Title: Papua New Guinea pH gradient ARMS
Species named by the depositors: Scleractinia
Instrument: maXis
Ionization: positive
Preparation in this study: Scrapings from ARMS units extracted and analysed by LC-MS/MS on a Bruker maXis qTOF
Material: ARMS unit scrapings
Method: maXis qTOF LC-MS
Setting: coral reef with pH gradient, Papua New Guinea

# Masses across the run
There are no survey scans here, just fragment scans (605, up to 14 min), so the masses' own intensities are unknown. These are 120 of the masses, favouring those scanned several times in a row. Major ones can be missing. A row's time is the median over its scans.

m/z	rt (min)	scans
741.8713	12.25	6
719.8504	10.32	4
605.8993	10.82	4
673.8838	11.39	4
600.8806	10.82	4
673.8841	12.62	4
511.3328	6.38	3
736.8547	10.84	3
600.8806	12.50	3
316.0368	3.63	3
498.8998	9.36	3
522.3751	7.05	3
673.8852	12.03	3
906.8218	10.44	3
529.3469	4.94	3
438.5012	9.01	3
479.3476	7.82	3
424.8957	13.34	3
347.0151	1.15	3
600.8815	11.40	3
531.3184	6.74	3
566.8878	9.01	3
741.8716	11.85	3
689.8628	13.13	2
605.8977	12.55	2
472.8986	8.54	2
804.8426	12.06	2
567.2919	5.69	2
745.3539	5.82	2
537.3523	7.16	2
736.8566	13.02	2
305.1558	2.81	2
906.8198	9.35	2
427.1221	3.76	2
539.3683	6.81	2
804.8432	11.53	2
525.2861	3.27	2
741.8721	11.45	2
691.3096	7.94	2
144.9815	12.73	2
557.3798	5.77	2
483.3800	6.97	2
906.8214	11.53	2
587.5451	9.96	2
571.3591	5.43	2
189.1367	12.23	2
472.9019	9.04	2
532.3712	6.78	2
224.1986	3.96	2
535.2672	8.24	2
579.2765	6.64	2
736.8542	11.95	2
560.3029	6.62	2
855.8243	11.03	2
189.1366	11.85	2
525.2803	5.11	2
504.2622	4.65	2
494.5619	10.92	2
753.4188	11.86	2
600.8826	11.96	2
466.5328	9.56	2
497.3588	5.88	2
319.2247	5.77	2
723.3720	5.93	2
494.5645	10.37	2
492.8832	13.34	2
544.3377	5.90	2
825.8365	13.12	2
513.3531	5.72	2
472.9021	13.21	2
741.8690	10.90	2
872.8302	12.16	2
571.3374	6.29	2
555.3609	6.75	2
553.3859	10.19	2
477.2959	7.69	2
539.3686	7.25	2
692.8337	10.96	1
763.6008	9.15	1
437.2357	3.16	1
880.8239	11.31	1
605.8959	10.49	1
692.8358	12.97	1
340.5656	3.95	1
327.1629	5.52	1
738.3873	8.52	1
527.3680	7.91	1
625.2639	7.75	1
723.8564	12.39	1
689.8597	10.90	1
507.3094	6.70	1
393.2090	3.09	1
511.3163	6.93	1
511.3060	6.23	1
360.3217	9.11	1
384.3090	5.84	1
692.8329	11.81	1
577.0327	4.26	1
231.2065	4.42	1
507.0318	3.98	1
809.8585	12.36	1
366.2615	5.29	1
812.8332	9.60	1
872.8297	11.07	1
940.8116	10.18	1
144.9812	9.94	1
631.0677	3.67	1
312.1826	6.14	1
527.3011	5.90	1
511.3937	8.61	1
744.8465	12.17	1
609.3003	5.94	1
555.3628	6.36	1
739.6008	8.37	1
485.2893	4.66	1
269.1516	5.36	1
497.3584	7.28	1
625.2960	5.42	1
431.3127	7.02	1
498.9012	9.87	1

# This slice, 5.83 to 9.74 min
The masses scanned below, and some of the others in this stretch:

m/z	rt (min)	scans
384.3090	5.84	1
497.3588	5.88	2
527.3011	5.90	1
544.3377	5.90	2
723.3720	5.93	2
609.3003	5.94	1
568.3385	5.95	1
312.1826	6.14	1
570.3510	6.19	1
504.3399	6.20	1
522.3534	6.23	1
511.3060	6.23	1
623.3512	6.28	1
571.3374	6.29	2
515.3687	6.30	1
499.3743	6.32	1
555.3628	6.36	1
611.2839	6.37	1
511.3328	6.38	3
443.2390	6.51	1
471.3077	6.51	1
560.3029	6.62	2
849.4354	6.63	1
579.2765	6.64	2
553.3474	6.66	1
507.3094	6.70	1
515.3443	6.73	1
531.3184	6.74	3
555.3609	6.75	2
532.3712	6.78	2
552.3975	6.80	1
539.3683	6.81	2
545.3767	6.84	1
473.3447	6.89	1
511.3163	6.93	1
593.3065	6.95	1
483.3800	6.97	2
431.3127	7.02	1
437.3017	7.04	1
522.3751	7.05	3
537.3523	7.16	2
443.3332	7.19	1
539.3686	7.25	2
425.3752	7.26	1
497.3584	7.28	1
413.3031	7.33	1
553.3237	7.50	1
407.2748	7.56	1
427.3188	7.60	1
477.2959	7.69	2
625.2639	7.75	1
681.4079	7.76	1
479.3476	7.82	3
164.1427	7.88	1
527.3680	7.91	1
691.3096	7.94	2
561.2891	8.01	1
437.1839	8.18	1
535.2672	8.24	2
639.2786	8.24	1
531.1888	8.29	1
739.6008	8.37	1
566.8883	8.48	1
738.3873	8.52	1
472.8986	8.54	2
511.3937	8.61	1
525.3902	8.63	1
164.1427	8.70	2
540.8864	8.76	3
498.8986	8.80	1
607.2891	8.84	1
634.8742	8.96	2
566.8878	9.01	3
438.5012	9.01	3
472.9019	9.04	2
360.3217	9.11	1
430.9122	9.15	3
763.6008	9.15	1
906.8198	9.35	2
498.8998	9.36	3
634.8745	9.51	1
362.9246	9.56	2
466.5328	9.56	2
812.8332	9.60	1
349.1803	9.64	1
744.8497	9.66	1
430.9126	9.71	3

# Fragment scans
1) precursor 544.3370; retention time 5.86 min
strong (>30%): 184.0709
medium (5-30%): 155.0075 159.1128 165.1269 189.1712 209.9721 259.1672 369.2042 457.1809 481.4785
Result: Tentative composition C28H51NO7P+. This scan alone may not settle the call.
Peaks: 165.1269 C11H17O+; 184.0709 C5H15NO4P+; 259.1672 C17H23O2+; 369.2042 C16H34O7P+

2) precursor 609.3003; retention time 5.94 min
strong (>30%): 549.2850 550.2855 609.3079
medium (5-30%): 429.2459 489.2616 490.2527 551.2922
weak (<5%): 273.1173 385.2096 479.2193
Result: Tentative composition C33H46NaO9+. This scan alone may not settle the call.

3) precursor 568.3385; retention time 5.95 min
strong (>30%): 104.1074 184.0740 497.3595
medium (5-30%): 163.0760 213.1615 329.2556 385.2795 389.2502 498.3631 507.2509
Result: A weak lead: LPC 22:6, C30H50NO7P, [M+H]+. This scan alone may not settle the call.
Peaks: 104.1074 C5H14NO+; 163.0760 C10H11O2+; 213.1615 C16H21+

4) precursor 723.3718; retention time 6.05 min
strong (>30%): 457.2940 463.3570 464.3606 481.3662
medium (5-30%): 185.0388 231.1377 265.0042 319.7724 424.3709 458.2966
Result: Tentative composition C36H60NaO11S+. This scan alone may not settle the call.
Peaks: 231.1377 C15H19O2+

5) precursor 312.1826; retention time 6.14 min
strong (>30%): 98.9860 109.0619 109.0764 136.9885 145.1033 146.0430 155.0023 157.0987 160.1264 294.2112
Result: Tentative composition C16H26NO5+. Much of the strong signal is not assigned to this ion.

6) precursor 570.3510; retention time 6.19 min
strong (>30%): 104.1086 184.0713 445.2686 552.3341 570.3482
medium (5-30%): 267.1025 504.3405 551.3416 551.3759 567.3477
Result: A weak lead: LPC 22:5, C30H52NO7P, [M+H]+. This scan alone may not settle the call.
Peaks: 104.1086 C5H14NO+; 184.0713 C5H15NO4P+; 267.1025 C17H15O3+; 445.2686 C23H42O6P+; 504.3405 C26H51NO6P+; 570.3482 C30H53NO7P+ precursor

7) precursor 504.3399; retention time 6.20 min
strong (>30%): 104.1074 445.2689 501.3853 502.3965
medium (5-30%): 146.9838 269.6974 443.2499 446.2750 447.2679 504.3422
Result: A weak lead: LPC O-16:0, C24H52NO6P, [M+Na]+.
Peaks: 104.1074 C5H14NO+; 146.9838 C4H4O4P+; 445.2689 C21H43NaO6P+; 504.3422 C24H52NNaO6P+ precursor

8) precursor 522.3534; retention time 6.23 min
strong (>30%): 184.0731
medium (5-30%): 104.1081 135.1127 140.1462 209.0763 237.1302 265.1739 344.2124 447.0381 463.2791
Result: Tentative composition C26H53NO7P+.
Peaks: 104.1081 C5H14NO+; 463.2791 C23H44O7P+

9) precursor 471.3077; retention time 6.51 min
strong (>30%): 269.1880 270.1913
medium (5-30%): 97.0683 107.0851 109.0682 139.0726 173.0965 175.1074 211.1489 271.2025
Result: Tentative composition C27H44NaO5+. The call may need more than this one scan.
Peaks: 107.0851 C8H11+; 139.0726 C6H12NaO2+; 173.0965 C12H13O+; 175.1074 C10H16NaO+; 211.1489 C16H19+

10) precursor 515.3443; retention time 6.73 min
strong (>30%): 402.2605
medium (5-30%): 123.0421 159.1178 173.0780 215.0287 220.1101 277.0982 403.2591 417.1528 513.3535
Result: Tentative composition C28H48N2NaO5+. This scan alone may not settle the call.
Peaks: 159.1178 C12H15+; 173.0780 C6H14NaO4+; 215.0287 C10H8NaO4+
Possible structures for C28H48N2O5 [M+Na]+ (probability): Kanamienamide, CCC(=CC(=O)N(C)C=CCCCC1CCC(C)CC(C)C(=O)N(C)C(CC(C)C)C(=O)O1)OC: 30%; something else: 70%

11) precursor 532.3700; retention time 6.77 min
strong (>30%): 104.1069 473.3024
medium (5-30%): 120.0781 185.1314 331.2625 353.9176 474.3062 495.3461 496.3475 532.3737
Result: A weak lead: LPC O-18:0, C26H56NO6P, [M+Na]+.
Peaks: 104.1069 C5H14NO+; 473.3024 C23H47NaO6P+; 532.3737 C26H56NNaO6P+ precursor

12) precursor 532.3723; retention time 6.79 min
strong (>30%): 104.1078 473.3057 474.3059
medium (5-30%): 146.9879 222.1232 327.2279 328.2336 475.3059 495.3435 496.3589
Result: Composition C26H56NNaO6P+; not identified further. This scan alone may not settle the call.
Peaks: 104.1078 C5H14NO+; 327.2279 C15H36O5P+

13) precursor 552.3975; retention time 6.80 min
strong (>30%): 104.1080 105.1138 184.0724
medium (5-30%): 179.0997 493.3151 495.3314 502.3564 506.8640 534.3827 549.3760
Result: Tentative composition C28H59NO7P+. This scan alone may not settle the call.

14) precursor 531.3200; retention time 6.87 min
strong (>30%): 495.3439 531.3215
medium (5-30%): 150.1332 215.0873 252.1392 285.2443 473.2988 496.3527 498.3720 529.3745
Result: Tentative composition C26H53KO6P+. Another ion of the same compound would help confirm this. Much of the strong signal is not assigned to this ion.

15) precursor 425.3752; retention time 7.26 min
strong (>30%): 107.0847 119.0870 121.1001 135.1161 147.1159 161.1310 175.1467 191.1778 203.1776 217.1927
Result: Tentative composition C30H49O+.
Peaks: 107.0847 C8H11+; 119.0870 C9H11+; 121.1001 C9H13+; 135.1161 C10H15+; 147.1159 C11H15+; 161.1310 C12H17+; 175.1467 C13H19+; 191.1778 C14H23+; 203.1776 C15H23+; 217.1927 C16H25+

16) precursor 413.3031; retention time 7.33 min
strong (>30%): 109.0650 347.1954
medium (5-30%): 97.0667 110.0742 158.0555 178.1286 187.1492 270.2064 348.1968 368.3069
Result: Tentative composition C27H41O3+. This scan alone may not settle the call. Much of the strong signal is not assigned to this ion.

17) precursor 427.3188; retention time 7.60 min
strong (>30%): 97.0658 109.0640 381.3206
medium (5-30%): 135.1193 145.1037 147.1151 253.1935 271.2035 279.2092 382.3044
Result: Tentative composition C28H43O3+. Likely class: Steroids and steroid derivatives.
Peaks: 97.0658 C6H9O+; 109.0640 C7H9O+; 147.1151 C11H15+; 253.1935 C19H25+; 271.2035 C19H27O+; 279.2092 C21H27+
Possible structures for C28H42O3 [M+H]+ (probability): Testosterone cyclohexylpropionate, CC12CCC(=O)C=C1CCC1C2CCC2(C)C(OC(=O)CCC3CCCCC3)CCC12: 38%; CC12CCC(=O)C=C1CCC1C2CCC2(C)C1CCC2(C)OC(=O)CCC1CCCC1: 4%; something else: 58%

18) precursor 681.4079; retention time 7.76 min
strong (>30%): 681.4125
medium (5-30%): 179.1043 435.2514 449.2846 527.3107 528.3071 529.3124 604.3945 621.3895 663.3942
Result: Tentative composition C42H58NaO6+. The call may need more than this one scan.
Peaks: 621.3895 C40H54NaO4+; 663.3942 C42H56NaO5+; 681.4125 C42H58NaO6+ precursor
Possible structures for C42H58O6 [M+Na]+ (probability): Fucoxanthin, CC(=O)OC1CC(C)(C)C(=C=CC(C)=CC=CC(C)=CC=CC=C(C)C=CC=C(C)C(=O)CC23OC2(C)CC(O)CC3(C)C)C(C)(O)C1: 33%; something else: 67%

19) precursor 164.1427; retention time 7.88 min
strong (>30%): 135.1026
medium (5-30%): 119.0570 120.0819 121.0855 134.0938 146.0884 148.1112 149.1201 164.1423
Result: Tentative composition C11H18N+. This scan alone may not settle the call.
Peaks: 120.0819 C8H10N+; 148.1112 C10H14N+; 164.1423 C11H18N+ precursor

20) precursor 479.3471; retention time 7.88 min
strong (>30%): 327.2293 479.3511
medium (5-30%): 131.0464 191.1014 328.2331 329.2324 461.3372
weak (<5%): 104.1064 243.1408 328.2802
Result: Tentative composition C27H47N2O5+.
Peaks: 104.1064 C5H14NO+; 131.0464 C4H7N2O3+; 191.1014 C7H15N2O4+; 327.2293 C17H31N2O4+; 328.2802 C19H38NO3+; 329.2324 C18H33O5+; 461.3372 C27H45N2O4+; 479.3511 C27H47N2O5+ precursor

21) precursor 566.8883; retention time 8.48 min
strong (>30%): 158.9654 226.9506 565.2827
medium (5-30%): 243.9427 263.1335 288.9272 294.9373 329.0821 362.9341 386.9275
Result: Reads as salt cluster ion. This scan alone may not settle the call.

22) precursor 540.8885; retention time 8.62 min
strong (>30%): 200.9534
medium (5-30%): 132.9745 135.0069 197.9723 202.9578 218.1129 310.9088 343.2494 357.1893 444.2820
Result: Reads as inorganic or metal-containing ion. This scan alone may not settle the call.

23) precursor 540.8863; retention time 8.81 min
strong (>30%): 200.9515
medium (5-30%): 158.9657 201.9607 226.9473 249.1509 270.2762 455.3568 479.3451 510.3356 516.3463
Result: Reads as inorganic or metal-containing ion. This scan alone may not settle the call.

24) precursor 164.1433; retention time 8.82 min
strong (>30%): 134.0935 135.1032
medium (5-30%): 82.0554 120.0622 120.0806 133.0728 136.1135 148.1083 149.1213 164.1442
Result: Likely formula C11H17N ([M+H]+, ion C11H18N+). This scan alone may not settle the call.
Peaks: 120.0806 C8H10N+; 136.1135 C9H14N+; 164.1442 C11H18N+ precursor

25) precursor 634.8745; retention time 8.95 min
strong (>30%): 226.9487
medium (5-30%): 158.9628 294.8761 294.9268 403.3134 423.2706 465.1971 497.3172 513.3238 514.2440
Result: Reads as salt cluster ion. This scan alone may not settle the call.

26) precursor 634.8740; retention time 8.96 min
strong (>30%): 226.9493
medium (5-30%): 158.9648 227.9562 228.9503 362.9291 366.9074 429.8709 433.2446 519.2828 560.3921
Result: Reads as salt cluster ion. This scan alone may not settle the call.

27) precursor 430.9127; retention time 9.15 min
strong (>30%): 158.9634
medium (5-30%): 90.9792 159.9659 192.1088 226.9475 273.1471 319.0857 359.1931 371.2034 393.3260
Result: Reads as salt cluster ion.

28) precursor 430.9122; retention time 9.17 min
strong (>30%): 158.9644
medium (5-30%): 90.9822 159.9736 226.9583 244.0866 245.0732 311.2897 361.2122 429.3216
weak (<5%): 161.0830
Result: Reads as salt cluster ion. This scan alone may not settle the call.

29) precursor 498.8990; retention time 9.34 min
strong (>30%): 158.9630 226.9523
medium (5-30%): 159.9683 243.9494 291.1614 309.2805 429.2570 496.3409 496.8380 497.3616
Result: Reads as salt cluster ion.

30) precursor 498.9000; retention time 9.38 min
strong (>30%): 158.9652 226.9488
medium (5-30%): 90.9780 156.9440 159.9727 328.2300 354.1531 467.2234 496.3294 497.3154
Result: Reads as salt cluster ion.

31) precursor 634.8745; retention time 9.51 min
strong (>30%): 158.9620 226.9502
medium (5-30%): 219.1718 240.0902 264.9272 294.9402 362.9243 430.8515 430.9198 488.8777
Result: Reads as salt cluster ion. This scan alone may not settle the call.

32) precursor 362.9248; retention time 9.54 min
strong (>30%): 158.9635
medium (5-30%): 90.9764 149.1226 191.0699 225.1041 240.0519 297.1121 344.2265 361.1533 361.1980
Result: Reads as salt cluster ion. This scan alone may not settle the call.

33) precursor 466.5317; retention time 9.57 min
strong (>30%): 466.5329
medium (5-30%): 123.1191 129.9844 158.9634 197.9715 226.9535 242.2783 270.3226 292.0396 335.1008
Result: Tentative composition C32H68N+. This scan alone may not settle the call.

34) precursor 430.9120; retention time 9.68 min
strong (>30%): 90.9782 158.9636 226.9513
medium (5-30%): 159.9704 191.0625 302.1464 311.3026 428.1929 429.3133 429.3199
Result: Reads as salt cluster ion.

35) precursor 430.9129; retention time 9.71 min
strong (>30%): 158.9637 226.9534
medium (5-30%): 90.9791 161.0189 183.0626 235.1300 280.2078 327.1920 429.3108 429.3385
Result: Reads as salt cluster ion.

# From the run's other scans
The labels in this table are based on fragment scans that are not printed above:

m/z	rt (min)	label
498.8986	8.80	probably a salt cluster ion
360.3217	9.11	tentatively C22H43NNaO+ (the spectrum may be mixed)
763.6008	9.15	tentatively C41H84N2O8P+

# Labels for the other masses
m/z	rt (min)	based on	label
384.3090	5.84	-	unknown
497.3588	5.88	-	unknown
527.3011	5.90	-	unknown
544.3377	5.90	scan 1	tentatively C28H51NO7P+
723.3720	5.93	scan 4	tentatively C36H60NaO11S+
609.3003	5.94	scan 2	tentatively C33H46NaO9+
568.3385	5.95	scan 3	tentatively LPC 22:6, C30H50NO7P [M+H]+
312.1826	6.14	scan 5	tentatively C16H26NO5+ (the spectrum may be mixed)
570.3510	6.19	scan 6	tentatively LPC 22:5, C30H52NO7P [M+H]+
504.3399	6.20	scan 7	tentatively LPC O-16:0, C24H52NO6P [M+Na]+
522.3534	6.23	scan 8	tentatively C26H53NO7P+
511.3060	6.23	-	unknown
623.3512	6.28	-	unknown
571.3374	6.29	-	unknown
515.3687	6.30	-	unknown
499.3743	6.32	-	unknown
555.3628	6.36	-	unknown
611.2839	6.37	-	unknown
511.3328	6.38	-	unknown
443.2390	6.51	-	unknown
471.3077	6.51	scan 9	tentatively C27H44NaO5+
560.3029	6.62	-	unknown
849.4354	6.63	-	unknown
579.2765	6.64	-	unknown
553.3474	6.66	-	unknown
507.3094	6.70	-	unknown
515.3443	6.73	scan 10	tentatively C28H48N2NaO5+
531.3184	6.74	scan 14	tentatively C26H53KO6P+ (the spectrum may be mixed)
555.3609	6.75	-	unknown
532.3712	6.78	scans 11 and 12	tentatively LPC O-18:0, C26H56NO6P [M+Na]+
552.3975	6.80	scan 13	tentatively C28H59NO7P+
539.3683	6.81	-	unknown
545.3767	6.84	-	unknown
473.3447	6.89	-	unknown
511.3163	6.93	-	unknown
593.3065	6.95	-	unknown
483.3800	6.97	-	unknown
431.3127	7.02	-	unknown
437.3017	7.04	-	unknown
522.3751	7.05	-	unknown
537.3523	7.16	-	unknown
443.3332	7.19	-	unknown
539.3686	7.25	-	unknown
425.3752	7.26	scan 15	tentatively C30H49O+
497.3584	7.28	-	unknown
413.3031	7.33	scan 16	tentatively C27H41O3+ (the spectrum may be mixed)
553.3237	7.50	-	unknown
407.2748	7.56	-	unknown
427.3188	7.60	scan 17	tentatively C28H43O3+
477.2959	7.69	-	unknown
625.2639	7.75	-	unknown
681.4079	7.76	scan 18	tentatively C42H58NaO6+
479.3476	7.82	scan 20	tentatively C27H47N2O5+
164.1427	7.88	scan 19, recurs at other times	tentatively C11H18N+ (perhaps background, or a peak's tail)
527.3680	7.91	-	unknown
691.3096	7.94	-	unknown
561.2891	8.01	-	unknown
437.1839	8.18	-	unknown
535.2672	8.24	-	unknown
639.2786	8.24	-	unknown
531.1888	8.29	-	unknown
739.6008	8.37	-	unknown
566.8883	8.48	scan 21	probably a salt cluster ion
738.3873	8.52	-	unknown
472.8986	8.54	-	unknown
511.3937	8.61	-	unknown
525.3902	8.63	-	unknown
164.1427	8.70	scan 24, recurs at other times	probably C11H17N [M+H]+ (perhaps background, or a peak's tail)
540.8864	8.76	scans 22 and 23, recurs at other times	probably an inorganic or metal-containing ion (perhaps background, or a peak's tail)
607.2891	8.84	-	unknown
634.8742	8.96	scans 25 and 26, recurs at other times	probably a salt cluster ion (perhaps background, or a peak's tail)
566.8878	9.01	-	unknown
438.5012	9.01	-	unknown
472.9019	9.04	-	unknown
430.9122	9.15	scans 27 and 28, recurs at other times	probably a salt cluster ion (perhaps background, or a peak's tail)
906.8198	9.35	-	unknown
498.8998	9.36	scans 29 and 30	probably a salt cluster ion
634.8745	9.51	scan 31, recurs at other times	probably a salt cluster ion (perhaps background, or a peak's tail)
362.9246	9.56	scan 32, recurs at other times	probably a salt cluster ion (perhaps background, or a peak's tail)
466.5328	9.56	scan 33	tentatively C32H68N+
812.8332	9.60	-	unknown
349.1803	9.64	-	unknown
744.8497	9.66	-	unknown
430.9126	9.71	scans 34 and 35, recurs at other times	probably a salt cluster ion (perhaps background, or a peak's tail)